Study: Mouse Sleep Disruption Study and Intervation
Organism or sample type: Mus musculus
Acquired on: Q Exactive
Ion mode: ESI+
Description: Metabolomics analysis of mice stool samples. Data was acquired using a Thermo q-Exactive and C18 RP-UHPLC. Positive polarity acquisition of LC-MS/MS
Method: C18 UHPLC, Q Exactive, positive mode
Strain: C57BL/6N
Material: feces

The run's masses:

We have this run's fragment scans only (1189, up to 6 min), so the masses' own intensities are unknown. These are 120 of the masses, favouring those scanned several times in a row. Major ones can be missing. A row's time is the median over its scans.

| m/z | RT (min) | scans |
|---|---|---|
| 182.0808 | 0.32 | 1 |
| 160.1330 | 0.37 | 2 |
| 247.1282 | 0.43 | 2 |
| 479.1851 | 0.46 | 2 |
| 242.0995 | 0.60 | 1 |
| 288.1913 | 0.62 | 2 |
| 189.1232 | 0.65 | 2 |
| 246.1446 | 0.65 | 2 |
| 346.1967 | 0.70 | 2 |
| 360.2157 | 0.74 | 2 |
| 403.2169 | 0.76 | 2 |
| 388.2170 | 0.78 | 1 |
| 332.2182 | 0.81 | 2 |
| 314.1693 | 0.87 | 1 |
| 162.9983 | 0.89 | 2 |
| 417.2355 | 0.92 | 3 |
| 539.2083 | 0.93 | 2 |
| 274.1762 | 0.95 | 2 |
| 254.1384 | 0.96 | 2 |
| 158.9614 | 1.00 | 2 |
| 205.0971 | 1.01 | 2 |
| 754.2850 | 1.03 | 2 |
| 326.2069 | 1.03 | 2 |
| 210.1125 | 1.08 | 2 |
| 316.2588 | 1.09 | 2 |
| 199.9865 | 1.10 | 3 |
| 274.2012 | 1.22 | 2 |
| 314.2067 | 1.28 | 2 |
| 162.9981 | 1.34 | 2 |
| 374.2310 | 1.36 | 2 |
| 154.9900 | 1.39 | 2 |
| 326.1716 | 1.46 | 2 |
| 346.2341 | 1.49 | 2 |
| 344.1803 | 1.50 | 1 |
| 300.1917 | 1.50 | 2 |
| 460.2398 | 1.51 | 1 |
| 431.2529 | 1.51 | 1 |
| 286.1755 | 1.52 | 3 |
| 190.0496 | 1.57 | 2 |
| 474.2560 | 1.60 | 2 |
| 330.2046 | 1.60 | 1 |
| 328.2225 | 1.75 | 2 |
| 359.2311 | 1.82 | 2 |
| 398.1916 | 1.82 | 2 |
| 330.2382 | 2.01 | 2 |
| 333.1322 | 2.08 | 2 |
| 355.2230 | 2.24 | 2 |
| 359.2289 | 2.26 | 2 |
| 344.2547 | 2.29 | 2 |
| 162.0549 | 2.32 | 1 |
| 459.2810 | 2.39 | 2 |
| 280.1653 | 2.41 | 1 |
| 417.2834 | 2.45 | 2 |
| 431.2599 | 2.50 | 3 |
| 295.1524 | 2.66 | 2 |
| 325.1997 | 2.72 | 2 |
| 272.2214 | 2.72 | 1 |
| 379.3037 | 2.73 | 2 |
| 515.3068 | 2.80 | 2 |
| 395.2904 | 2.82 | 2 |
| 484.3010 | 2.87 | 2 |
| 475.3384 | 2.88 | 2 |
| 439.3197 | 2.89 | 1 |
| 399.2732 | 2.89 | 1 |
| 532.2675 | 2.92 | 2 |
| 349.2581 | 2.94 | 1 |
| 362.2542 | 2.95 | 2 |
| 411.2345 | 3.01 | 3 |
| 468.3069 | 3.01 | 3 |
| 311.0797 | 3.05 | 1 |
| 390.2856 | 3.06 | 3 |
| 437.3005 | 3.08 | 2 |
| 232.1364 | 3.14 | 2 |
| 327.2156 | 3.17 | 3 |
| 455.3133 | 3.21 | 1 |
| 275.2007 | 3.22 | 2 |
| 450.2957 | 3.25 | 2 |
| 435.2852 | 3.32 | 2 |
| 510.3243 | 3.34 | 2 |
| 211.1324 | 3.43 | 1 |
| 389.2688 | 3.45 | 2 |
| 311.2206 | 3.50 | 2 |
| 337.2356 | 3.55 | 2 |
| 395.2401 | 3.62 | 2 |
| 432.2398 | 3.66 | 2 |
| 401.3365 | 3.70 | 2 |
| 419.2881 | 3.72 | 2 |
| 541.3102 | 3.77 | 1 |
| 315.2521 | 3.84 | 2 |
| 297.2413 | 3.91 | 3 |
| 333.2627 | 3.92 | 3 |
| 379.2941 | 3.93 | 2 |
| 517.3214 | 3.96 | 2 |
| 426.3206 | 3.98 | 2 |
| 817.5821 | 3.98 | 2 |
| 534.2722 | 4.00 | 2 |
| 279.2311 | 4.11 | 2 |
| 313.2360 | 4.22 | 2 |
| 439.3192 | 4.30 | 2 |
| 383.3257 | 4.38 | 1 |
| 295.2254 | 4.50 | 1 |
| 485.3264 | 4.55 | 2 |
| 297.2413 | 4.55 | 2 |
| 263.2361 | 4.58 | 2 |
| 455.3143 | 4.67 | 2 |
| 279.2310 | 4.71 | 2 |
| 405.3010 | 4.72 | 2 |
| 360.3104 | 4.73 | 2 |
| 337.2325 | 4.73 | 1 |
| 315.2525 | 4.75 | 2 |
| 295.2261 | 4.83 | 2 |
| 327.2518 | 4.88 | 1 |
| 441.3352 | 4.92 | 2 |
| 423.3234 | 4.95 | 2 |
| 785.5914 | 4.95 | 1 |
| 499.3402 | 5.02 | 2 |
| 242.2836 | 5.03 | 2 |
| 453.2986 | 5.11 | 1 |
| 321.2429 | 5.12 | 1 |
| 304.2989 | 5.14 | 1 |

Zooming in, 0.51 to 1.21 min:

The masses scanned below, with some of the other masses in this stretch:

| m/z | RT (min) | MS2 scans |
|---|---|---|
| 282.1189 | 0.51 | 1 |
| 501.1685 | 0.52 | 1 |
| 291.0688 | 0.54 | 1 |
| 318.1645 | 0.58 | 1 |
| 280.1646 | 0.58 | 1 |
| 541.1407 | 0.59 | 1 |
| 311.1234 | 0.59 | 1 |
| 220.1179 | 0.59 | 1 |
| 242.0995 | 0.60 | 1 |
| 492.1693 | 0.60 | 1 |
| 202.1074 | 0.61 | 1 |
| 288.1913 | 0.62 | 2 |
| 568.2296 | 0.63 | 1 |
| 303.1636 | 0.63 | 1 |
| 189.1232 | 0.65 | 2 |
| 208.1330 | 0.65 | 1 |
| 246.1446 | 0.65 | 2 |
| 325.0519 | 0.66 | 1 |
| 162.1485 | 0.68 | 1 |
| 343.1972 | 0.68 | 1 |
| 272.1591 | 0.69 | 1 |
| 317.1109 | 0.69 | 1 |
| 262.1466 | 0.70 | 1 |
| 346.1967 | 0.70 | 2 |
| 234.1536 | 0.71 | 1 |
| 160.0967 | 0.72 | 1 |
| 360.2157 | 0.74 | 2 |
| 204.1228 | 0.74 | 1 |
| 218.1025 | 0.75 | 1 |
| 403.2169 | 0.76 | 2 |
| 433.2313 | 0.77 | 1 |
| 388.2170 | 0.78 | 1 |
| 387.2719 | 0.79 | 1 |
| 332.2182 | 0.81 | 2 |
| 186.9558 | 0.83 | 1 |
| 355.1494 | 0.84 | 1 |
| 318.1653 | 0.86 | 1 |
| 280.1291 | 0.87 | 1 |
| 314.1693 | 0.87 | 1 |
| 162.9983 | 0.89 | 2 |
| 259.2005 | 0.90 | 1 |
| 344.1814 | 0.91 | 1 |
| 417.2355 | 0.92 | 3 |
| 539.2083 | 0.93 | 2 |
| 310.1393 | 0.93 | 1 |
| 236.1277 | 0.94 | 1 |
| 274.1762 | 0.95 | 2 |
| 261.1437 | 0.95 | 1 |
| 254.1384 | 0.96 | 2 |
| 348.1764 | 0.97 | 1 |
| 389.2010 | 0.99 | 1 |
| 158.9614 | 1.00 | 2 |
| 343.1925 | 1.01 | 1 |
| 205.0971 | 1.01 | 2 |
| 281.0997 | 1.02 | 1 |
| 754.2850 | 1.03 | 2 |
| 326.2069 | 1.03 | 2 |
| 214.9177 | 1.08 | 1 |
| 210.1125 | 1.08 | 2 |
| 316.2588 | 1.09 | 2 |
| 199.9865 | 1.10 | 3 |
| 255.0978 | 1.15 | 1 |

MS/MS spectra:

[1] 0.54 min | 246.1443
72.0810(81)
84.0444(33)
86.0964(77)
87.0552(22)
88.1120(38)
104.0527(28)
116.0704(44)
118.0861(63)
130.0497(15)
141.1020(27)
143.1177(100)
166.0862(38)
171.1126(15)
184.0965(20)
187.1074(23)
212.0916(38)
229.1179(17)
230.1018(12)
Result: C10H20N3O4+; most likely C10H19N3O4 as [M+H]+. No structure assigned. Estimated probability 0.98. Class: Carboxylic acids and derivatives.
Assigned peaks: 72.0810 C4H10N+; 84.0444 C4H6NO+; 86.0964 C5H12N+; 87.0552 C3H7N2O+; 88.1120 C5H14N+; 116.0704 C5H10NO2+; 118.0861 C5H12NO2+; 130.0497 C5H8NO3+; 141.1020 C7H13N2O+; 143.1177 C7H15N2O+; 166.0862 C9H12NO2+; 171.1126 C8H15N2O2+ (loss of C2H5NO2); 184.0965 C9H14NO3+ (loss of CH6N2O); 187.1074 C8H15N2O3+ (loss of C2H5NO); 229.1179 C10H17N2O4+ (loss of NH3)
Candidates for C10H19N3O4 [M+H]+, with the chance of each: Gly-Leu-Gly, CC(C)CC(NC(=O)CN)C(=O)NCC(=O)O: 0.10; Gly-Ile-Gly, CCC(C)C(NC(=O)CN)C(=O)NCC(=O)O: 0.06; not listed: 0.84

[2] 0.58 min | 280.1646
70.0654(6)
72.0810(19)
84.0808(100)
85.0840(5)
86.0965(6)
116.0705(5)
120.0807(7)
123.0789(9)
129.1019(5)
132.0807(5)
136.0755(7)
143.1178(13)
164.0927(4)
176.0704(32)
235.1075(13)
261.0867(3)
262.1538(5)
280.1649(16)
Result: The ion is C14H22N3O3+. Estimated probability 0.95.
Assigned peaks: 70.0654 C4H8N+; 72.0810 C4H10N+; 84.0808 C5H10N+; 86.0965 C5H12N+; 116.0705 C5H10NO2+; 120.0807 C8H10N+; 129.1019 C6H13N2O+; 132.0807 C9H10N+; 136.0755 C8H10NO+; 143.1178 C7H15N2O+; 176.0704 C10H10NO2+; 235.1075 C12H15N2O3+ (loss of C2H7N); 262.1538 C14H20N3O2+ (loss of H2O); 280.1649 C14H22N3O3+ precursor

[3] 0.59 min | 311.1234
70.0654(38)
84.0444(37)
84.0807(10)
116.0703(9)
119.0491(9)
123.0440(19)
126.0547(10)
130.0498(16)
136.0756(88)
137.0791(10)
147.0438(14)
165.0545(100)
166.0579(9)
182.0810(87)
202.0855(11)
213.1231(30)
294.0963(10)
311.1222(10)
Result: C14H18N2O6, [M+H]+: Glutamyltyrosine or an isomer (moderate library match). NC(CCC(O)=NC(Cc1ccc(O)cc1)C(=O)O)C(=O)O Ambiguous: alpha-Glutamyl-Tyrosine (NC(CCC(=O)O)C(=O)NC(Cc1ccc(O)cc1)C(=O)O) fits too. Belongs to Organic acids and derivatives > Carboxylic acids and derivatives.
Assigned peaks: 84.0444 C4H6NO+; 119.0491 C8H7O+; 123.0440 C7H7O2+; 130.0498 C5H8NO3+; 136.0756 C8H10NO+; 147.0438 C9H7O2+; 165.0545 C9H9O3+; 182.0810 C9H12NO3+; 202.0855 C12H12NO2+; 294.0963 C14H16NO6+ (loss of NH3); 311.1222 C14H19N2O6+ precursor

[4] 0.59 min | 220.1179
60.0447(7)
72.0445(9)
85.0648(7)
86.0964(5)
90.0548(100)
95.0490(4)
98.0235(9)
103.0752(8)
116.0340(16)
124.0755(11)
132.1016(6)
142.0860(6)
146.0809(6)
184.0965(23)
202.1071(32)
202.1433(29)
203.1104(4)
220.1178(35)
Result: pantothenic acid, C9H17NO5, [M+H]+, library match (level 2). SMILES CC(C)(CO)C(O)C(=O)NCCC(=O)O.
Assigned peaks: 72.0445 C3H6NO+; 85.0648 C5H9O+; 86.0964 C5H12N+; 90.0548 C3H8NO2+; 95.0490 C6H7O+; 98.0235 C4H4NO2+; 103.0752 C5H11O2+ (*C(O)C(C)(C)CO); 116.0340 C4H6NO3+ (*C(=O)NCCC(=O)O); 124.0755 C7H10NO+; 142.0860 C7H12NO2+ (loss of C2H6O3); 184.0965 C9H14NO3+ (loss of 2 H2O); 202.1071 C9H16NO4+ (loss of H2O); 220.1178 C9H18NO5+ precursor

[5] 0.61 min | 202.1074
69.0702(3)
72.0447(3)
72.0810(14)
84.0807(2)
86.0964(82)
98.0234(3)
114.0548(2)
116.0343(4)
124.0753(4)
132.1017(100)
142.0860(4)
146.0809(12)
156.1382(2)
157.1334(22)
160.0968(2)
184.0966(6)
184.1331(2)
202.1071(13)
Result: Elutes with scan 4, and the two masses fit one molecule, C9H17NO5, as [M+H]+ there and [M+H-H2O]+ here. That would make the ion C9H16NO4+.
Assigned peaks: 72.0810 C4H10N+; 86.0964 C5H12N+; 132.1017 C6H14NO2+ (loss of C3H2O2); 142.0860 C7H12NO2+ (loss of C2H4O2); 146.0809 C6H12NO3+ (loss of C3H4O); 184.0966 C9H14NO3+ (loss of H2O); 202.1071 C9H16NO4+ precursor

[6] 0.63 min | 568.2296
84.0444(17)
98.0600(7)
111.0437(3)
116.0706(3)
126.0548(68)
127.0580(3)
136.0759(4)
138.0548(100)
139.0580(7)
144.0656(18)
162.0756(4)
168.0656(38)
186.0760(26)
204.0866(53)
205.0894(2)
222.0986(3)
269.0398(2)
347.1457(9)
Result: C22H38N3O14+; most likely C22H37N3O14 as [M+H]+. No structure assigned. A better scan would help confirm this. Estimated probability 0.74.
Assigned peaks: 84.0444 C4H6NO+; 98.0600 C5H8NO+; 126.0548 C6H8NO2+; 138.0548 C7H8NO2+; 144.0656 C6H10NO3+; 168.0656 C8H10NO3+; 186.0760 C8H12NO4+; 204.0866 C8H14NO5+; 347.1457 C14H23N2O8+
Candidates for C22H37N3O14 [M+H]+, with the chance of each: (NAG)(NAM)-A, CC(=O)NC1C(OC2C(CO)OC(O)C(NC(C)=O)C2OC(C)C(=O)NC(C)C(=O)O)OC(CO)C(O)C1O: 0.08; CC(=O)NC1C(O)OC(CO)C(OC2OC(CO)C(O)C(OC(C)C(=O)NC(C)C(=O)O)C2NC(C)=O)C1O (in silico): 0.04; not listed: 0.88

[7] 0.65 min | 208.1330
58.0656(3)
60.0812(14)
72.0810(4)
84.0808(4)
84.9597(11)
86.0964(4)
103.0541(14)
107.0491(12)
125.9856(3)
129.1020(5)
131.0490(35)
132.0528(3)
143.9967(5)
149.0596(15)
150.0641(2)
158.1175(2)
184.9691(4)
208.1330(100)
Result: The ion is C12H18NO2+. Estimated probability 1.00.
Assigned peaks: 58.0656 C3H8N+; 60.0812 C3H10N+; 72.0810 C4H10N+; 84.0808 C5H10N+; 86.0964 C5H12N+; 103.0541 C8H7+; 107.0491 C7H7O+; 131.0490 C9H7O+; 149.0596 C9H9O2+ (loss of C3H9N); 158.1175 C8H16NO2+ (loss of C4H2); 208.1330 C12H18NO2+ precursor

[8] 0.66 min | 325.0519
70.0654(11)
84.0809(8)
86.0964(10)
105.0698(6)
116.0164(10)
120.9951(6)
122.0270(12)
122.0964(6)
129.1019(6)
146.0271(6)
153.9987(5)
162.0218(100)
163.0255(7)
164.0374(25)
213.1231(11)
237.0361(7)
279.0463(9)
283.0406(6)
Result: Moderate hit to N,N'-Diacetyl-L-cystine, CC(=O)NC(CSSCC(NC(C)=O)C(=O)O)C(=O)O; C10H16N2O6S2 as [M+H]+. The formula is firmer than the structure.
Assigned peaks: 116.0164 C4H6NOS+; 120.9951 C3H5O3S+; 122.0270 C3H8NO2S+; 146.0271 C5H8NO2S+; 153.9987 C3H8NO2S2+; 162.0218 C5H8NO3S+; 164.0374 C5H10NO3S+; 237.0361 C7H13N2O3S2+ (loss of C3H4O3); 279.0463 C9H15N2O4S2+ (loss of CH2O2); 283.0406 C8H15N2O5S2+ (loss of C2H2O)

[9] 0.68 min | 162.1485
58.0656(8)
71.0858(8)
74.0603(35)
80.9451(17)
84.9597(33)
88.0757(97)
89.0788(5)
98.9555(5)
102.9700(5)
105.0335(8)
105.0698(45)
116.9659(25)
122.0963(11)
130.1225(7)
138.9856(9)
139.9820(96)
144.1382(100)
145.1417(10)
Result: C8H20NO2+; most likely C8H19NO2 as [M+H]+. No structure assigned.

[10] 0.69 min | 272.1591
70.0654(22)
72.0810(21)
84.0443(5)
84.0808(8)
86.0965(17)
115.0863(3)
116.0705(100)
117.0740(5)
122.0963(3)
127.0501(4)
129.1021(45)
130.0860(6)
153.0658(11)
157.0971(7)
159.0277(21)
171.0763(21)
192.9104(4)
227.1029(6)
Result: C12H22N3O4+; most likely C12H21N3O4 as [M+H]+. No structure assigned. Estimated probability 0.95.
Assigned peaks: 70.0654 C4H8N+; 72.0810 C4H10N+; 84.0443 C4H6NO+; 84.0808 C5H10N+; 86.0965 C5H12N+; 116.0705 C5H10NO2+; 127.0501 C5H7N2O2+; 129.1021 C6H13N2O+; 130.0860 C6H12NO2+; 153.0658 C7H9N2O2+; 157.0971 C7H13N2O2+; 159.0277 C4H5N3O4+•; 171.0763 C7H11N2O3+; 227.1029 C10H15N2O4+ (loss of C2H7N)

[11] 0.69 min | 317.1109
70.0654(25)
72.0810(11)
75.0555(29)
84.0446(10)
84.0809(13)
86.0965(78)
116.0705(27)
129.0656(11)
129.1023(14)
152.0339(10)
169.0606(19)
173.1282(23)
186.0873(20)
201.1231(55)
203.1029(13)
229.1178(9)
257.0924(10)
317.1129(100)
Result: By mass alone: 129.0656 C5H9N2O2+, 116.0705 C5H10NO2+, 86.0965 C5H12N+, 84.0809 C5H10N+, 84.0446 C4H6NO+, 75.0555 C2H7N2O+, 72.0810 C4H10N+, 70.0654 C4H8N+. Often a marker: 86.0965 (leucine or isoleucine immonium), 84.0809 (lysine or pipecolate immonium), 70.0654 (proline immonium); isomers are possible.

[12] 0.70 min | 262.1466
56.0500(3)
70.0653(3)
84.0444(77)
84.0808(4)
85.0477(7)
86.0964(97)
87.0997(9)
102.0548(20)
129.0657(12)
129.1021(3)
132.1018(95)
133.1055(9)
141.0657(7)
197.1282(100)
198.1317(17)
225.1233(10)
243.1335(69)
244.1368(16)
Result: Tentative composition C11H21N2O5+. What was isolated is the M+1 isotope of that ion. Estimated probability 0.57.

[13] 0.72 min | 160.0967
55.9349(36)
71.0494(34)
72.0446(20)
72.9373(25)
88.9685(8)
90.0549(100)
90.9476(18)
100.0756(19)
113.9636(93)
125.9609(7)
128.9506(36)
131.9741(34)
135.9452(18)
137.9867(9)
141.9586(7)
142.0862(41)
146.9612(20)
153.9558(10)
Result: C7H14NO3+; most likely C7H13NO3 as [M+H]+. No structure assigned. Much of the strong signal is not assigned to this ion.

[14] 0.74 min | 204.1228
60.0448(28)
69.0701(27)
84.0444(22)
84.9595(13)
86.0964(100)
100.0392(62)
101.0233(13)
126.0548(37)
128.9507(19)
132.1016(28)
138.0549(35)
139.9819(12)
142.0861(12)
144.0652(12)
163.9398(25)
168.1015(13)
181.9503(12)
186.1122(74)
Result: The ion is C9H18NO4+. Estimated probability 1.00.
Assigned peaks: 60.0448 C2H6NO+; 69.0701 C5H9+; 84.0444 C4H6NO+; 86.0964 C5H12N+; 100.0392 C4H6NO2+; 101.0233 C4H5O3+; 126.0548 C6H8NO2+; 132.1016 C6H14NO2+ (loss of C3H4O2); 138.0549 C7H8NO2+; 142.0861 C7H12NO2+ (loss of C2H6O2); 144.0652 C6H10NO3+ (loss of C3H8O); 168.1015 C9H14NO2+ (loss of 2 H2O); 186.1122 C9H16NO3+ (loss of H2O)

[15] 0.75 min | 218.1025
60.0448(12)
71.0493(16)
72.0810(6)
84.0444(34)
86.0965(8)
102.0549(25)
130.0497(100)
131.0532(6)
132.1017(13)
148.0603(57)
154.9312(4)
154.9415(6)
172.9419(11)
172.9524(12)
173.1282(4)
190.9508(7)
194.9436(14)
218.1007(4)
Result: C9H16NO5+; most likely C9H15NO5 as [M+H]+. No structure assigned. Estimated probability 0.95. Class: Carboxylic acids and derivatives.
Assigned peaks: 60.0448 C2H6NO+; 71.0493 C4H7O+; 72.0810 C4H10N+; 84.0444 C4H6NO+; 86.0965 C5H12N+; 102.0549 C4H8NO2+; 130.0497 C5H8NO3+ (loss of C4H8O2); 132.1017 C6H14NO2+ (loss of C3H2O3); 148.0603 C5H10NO4+ (loss of C4H6O); 218.1007 C9H16NO5+ precursor
Candidates for C9H15NO5 [M+H]+, with the chance of each: 2-(butanoylamino)pentanedioic acid, CCCC(=O)NC(CCC(=O)O)C(=O)O: 0.42; not listed: 0.58

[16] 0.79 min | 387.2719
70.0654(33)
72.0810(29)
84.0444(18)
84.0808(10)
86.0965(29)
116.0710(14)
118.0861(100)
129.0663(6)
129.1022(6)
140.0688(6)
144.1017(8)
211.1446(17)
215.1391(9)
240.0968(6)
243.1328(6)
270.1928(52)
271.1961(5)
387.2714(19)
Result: C17H35N6O4+; most likely C17H34N6O4 as [M+H]+. No structure assigned. Estimated probability 0.85.
Assigned peaks: 70.0654 C4H8N+; 72.0810 C4H10N+; 84.0444 C4H6NO+; 84.0808 C5H10N+; 86.0965 C5H12N+; 116.0710 C5H10NO2+; 118.0861 C5H12NO2+; 129.0663 C5H9N2O2+; 129.1022 C6H13N2O+; 144.1017 C7H14NO2+; 211.1446 C11H19N2O2+; 215.1391 C10H19N2O3+; 243.1328 C11H19N2O4+; 270.1928 C12H24N5O2+; 387.2714 C17H35N6O4+ precursor

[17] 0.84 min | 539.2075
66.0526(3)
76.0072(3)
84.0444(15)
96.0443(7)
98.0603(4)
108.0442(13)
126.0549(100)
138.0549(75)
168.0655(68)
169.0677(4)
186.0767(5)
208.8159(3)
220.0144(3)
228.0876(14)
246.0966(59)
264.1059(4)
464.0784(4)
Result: [M+H]+, C21H34N2O14, CC(=O)NC1C(OC2C(CO)OC(O)C(NC(C)=O)C2OC(C)C(=O)O)OC(COC(C)=O)C(O)C1O, (DAG)(NAM)-None [level 2].
Assigned peaks: 84.0444 C4H6NO+; 108.0442 C6H6NO+; 126.0549 C6H8NO2+; 138.0549 C7H8NO2+; 168.0655 C8H10NO3+; 228.0876 C10H14NO5+; 246.0966 C10H16NO6+ (*C1OC(COC(C)=O)C(O)C(O)C1NC(C)=O)

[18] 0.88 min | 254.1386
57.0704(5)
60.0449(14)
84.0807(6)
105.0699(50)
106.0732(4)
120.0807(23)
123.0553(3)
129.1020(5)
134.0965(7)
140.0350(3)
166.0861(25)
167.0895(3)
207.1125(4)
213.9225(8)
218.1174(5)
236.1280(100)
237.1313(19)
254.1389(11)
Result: C13H20NO4+; most likely C13H19NO4 as [M+H]+. No structure assigned. Estimated probability 0.95.
Assigned peaks: 57.0704 C4H9+; 60.0449 C2H6NO+; 84.0807 C5H10N+; 105.0699 C8H9+; 120.0807 C8H10N+; 134.0965 C9H12N+; 166.0861 C9H12NO2+ (loss of C4H8O2); 218.1174 C13H16NO2+ (loss of 2 H2O); 236.1280 C13H18NO3+ (loss of H2O); 254.1389 C13H20NO4+ precursor

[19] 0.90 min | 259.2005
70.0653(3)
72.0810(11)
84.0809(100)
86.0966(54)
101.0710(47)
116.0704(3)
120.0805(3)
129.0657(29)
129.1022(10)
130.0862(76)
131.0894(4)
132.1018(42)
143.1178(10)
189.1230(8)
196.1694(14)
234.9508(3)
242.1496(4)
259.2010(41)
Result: C13H27N2O3+; most likely C13H26N2O3 as [M+H]+. No structure assigned. Estimated probability 0.95. Class: Carboxylic acids and derivatives.
Assigned peaks: 72.0810 C4H10N+; 84.0809 C5H10N+; 86.0966 C5H12N+; 101.0710 C4H9N2O+; 129.0657 C5H9N2O2+; 129.1022 C6H13N2O+; 130.0862 C6H12NO2+; 132.1018 C6H14NO2+; 143.1178 C7H15N2O+; 189.1230 C8H17N2O3+ (loss of C5H10); 196.1694 C12H22NO+ (loss of CH5NO2); 259.2010 C13H27N2O3+ precursor

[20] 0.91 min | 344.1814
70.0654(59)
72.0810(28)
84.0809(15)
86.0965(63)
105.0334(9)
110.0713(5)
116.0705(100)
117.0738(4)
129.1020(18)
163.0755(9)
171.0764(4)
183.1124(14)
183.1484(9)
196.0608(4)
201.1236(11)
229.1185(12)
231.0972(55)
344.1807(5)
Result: C15H26N3O6+; most likely C15H25N3O6 as [M+H]+. No structure assigned. Estimated probability 0.98. Class: Polypeptides.
Assigned peaks: 70.0654 C4H8N+; 72.0810 C4H10N+; 84.0809 C5H10N+; 86.0965 C5H12N+; 105.0334 C7H5O+; 110.0713 C5H8N3+; 116.0705 C5H10NO2+; 129.1020 C6H13N2O+; 163.0755 C10H11O2+; 171.0764 C7H11N2O3+; 183.1124 C9H15N2O2+; 183.1484 C10H19N2O+; 201.1236 C9H17N2O3+; 229.1185 C10H17N2O4+; 231.0972 C9H15N2O5+; 344.1807 C15H26N3O6+ precursor
Candidates for C15H25N3O6 [M+H]+, with the chance of each: Ile-Asp-Pro, CCC(C)C(N)C(=O)NC(CC(=O)O)C(=O)N1CCCC1C(=O)O: 0.49; Leu-Asp-Pro, CC(C)CC(N)C(=O)NC(CC(=O)O)C(=O)N1CCCC1C(=O)O: 0.11; not listed: 0.40

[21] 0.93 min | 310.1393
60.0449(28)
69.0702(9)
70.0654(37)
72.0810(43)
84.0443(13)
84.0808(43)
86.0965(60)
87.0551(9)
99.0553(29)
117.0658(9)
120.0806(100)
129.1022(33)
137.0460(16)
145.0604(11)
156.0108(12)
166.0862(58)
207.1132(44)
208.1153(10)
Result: [M+H]+ of C14H19N3O5; a weak lead is Ser-Phe-Gly, NC(CO)C(=O)NC(Cc1ccccc1)C(=O)NCC(=O)O or something close to it. Estimated probability 0.68. Class: Polypeptides.
Assigned peaks: 60.0449 C2H6NO+; 69.0702 C5H9+; 70.0654 C4H8N+; 72.0810 C4H10N+; 84.0443 C4H6NO+; 84.0808 C5H10N+; 86.0965 C5H12N+; 87.0551 C3H7N2O+; 99.0553 C4H7N2O+; 117.0658 C4H9N2O2+; 120.0806 C8H10N+; 129.1022 C6H13N2O+; 137.0460 C7H7NO2+•; 145.0604 C5H9N2O3+; 166.0862 C9H12NO2+; 207.1132 C11H15N2O2+

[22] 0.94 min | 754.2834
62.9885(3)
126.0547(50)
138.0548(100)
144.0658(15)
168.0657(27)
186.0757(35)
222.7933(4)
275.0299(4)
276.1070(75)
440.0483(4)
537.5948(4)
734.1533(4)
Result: [M+H-H2O]+ of C30H49N3O20; a weak lead is CC(=O)NC1C(OC2C(CO)OC(O)C(NC(C)=O)C2OC(C)C(=O)O)OC(CO)C(OC2OC(CO)C(O)C(OC(C)C(=O)O)C2NC(C)=O)C1O or something close to it. Estimated probability 0.52. Class: Organooxygen compounds.
Assigned peaks: 126.0547 C6H8NO2+; 138.0548 C7H8NO2+; 144.0658 C6H10NO3+; 168.0657 C8H10NO3+; 186.0757 C8H12NO4+; 276.1070 C11H18NO7+
Candidates for C30H49N3O20 [M+H-H2O]+, with the chance of each: CC(=O)NC1C(OC2C(CO)OC(O)C(NC(C)=O)C2OC(C)C(=O)O)OC(CO)C(OC2OC(CO)C(O)C(OC(C)C(=O)O)C2NC(C)=O)C1O: 0.23; not listed: 0.77

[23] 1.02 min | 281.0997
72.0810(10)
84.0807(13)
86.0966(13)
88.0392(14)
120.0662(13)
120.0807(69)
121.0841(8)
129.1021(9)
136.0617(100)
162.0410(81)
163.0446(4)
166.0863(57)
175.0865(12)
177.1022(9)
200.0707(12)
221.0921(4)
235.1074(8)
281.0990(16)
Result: C10H13N6O4+; most likely C10H12N6O4 as [M+H]+. No structure assigned. Estimated probability 0.97.
Assigned peaks: 72.0810 C4H10N+; 84.0807 C5H10N+; 88.0392 C3H6NO2+; 120.0662 C4H10NO3+; 136.0617 C5H6N5+; 162.0410 C6H4N5O+; 281.0990 C10H13N6O4+ precursor
Candidates for C10H12N6O4 [M+H]+, with the chance of each: 3-hydroxy-2-(7H-purin-6-ylcarbamoylamino)butanoic acid, CC(O)C(NC(=O)Nc1ncnc2nc[nH]c12)C(=O)O: 0.47; not listed: 0.53

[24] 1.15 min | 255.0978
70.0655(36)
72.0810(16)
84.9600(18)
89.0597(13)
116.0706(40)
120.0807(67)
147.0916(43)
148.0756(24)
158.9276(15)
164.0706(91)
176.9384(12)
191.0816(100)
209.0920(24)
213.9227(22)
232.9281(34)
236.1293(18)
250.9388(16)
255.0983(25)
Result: The ion is C11H15N2O5+. Estimated probability 0.99. Class: Carboxylic acids and derivatives.
Assigned peaks: 70.0655 C4H8N+; 72.0810 C4H10N+; 89.0597 C4H9O2+; 116.0706 C5H10NO2+; 120.0807 C8H10N+; 147.0916 C9H11N2+; 148.0756 C9H10NO+; 164.0706 C9H10NO2+ (loss of C2H5NO3); 191.0816 C10H11N2O2+ (loss of CH2O2 + H2O); 209.0920 C10H13N2O3+ (loss of CH2O2); 255.0983 C11H15N2O5+ precursor

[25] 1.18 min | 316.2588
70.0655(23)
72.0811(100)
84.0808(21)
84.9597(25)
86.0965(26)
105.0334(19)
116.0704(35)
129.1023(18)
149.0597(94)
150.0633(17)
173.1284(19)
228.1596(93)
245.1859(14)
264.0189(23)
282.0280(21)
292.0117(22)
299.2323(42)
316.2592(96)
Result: Level 4: C16H33N3O3 | [M+H]+.
Assigned peaks: 70.0655 C4H8N+; 72.0811 C4H10N+; 84.0808 C5H10N+; 86.0965 C5H12N+; 105.0334 C7H5O+; 116.0704 C5H10NO2+; 129.1023 C6H13N2O+; 149.0597 C9H9O2+; 173.1284 C8H17N2O2+; 228.1596 C12H22NO3+ (loss of C4H12N2); 245.1859 C12H25N2O3+ (loss of C4H9N); 299.2323 C16H31N2O3+ (loss of NH3); 316.2592 C16H34N3O3+ precursor

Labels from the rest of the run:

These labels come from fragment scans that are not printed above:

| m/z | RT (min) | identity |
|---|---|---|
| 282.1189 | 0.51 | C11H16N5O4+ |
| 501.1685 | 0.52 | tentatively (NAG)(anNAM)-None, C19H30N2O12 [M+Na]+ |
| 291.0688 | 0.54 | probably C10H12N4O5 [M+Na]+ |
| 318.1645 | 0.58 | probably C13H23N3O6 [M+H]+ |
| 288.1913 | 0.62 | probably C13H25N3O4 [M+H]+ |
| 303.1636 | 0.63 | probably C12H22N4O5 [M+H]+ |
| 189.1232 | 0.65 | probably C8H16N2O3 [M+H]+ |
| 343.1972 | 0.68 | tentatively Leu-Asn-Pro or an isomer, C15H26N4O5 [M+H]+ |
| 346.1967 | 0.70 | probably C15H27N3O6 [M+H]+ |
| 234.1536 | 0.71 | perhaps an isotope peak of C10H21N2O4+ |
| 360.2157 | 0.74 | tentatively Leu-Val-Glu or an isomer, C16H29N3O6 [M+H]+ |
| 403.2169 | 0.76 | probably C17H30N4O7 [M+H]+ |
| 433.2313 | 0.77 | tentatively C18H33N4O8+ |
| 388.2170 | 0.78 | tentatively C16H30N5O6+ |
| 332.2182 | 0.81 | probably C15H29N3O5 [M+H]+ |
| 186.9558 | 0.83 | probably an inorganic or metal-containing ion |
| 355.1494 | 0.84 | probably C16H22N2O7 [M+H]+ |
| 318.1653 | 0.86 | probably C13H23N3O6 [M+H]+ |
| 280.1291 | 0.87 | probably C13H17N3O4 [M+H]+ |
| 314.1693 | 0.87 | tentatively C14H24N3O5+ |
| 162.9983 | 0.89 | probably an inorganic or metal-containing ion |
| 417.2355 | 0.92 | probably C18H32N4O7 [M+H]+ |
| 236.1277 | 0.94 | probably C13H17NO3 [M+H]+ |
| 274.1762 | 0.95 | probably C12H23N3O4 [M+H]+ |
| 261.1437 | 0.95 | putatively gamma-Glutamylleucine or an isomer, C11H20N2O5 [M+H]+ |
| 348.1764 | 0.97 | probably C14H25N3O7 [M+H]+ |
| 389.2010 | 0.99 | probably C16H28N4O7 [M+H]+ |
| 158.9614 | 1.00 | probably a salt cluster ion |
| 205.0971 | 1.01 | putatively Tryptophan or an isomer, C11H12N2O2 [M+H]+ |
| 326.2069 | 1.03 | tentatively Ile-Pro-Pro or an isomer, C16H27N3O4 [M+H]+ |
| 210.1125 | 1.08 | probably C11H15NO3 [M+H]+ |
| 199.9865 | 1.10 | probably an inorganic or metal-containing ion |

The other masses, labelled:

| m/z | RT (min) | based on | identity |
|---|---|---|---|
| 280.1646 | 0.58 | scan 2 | C14H22N3O3+ |
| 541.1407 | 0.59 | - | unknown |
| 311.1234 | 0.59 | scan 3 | tentatively Glutamyltyrosine or an isomer, C14H18N2O6 [M+H]+ |
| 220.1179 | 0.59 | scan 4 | putatively pantothenic acid, C9H17NO5 [M+H]+ |
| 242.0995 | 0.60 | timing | probably [M+Na]+ of the molecule that gives 220.1179 (putatively pantothenic acid) |
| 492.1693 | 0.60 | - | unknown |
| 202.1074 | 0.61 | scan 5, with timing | probably [M+H-H2O]+ of the molecule that gives 220.1179 (putatively pantothenic acid) |
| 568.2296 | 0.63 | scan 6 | probably C22H37N3O14 [M+H]+ |
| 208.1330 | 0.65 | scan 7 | C12H18NO2+ |
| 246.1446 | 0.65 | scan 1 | probably C10H19N3O4 [M+H]+ |
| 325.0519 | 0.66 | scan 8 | tentatively N,N'-Diacetyl-L-cystine or an isomer, C10H16N2O6S2 [M+H]+ |
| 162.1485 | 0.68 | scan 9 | probably C8H19NO2 [M+H]+ |
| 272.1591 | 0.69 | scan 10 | probably C12H21N3O4 [M+H]+ |
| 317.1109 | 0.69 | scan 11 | unknown |
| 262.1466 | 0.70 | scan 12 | perhaps an isotope peak of C11H21N2O5+ |
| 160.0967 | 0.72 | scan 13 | probably C7H13NO3 [M+H]+ (the spectrum may be mixed) |
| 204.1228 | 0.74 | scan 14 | C9H18NO4+ |
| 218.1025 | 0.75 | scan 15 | probably C9H15NO5 [M+H]+ |
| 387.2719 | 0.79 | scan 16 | probably C17H34N6O4 [M+H]+ |
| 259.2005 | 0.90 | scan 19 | probably C13H26N2O3 [M+H]+ |
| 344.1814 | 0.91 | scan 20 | probably C15H25N3O6 [M+H]+ |
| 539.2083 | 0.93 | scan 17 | putatively (DAG)(NAM)-None, C21H34N2O14 [M+H]+ |
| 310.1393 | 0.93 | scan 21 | tentatively Ser-Phe-Gly or an isomer, C14H19N3O5 [M+H]+ |
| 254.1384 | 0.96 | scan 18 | probably C13H19NO4 [M+H]+ |
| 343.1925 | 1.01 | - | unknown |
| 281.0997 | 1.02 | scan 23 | probably C10H12N6O4 [M+H]+ |
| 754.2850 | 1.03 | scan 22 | tentatively CC(=O)NC1C(OC2C(CO)OC(O)C(NC(C)=O)C2OC(C)C(=O)O)OC(CO)C(OC2OC(CO)C(O)C(OC(C)C(=O)O)C2NC(C)=O)C1O or an isomer, C30H49N3O20 [M+H-H2O]+ |
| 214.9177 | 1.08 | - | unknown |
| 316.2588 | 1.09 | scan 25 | probably C16H33N3O3 [M+H]+ |
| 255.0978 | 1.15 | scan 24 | C11H15N2O5+ |

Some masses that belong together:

- At 0.59 min, 3 masses probably come from one molecule, putatively pantothenic acid (C9H17NO5): 220.1179 [M+H]+, 242.0995 [M+Na]+ and 202.1074 [M+H-H2O]+.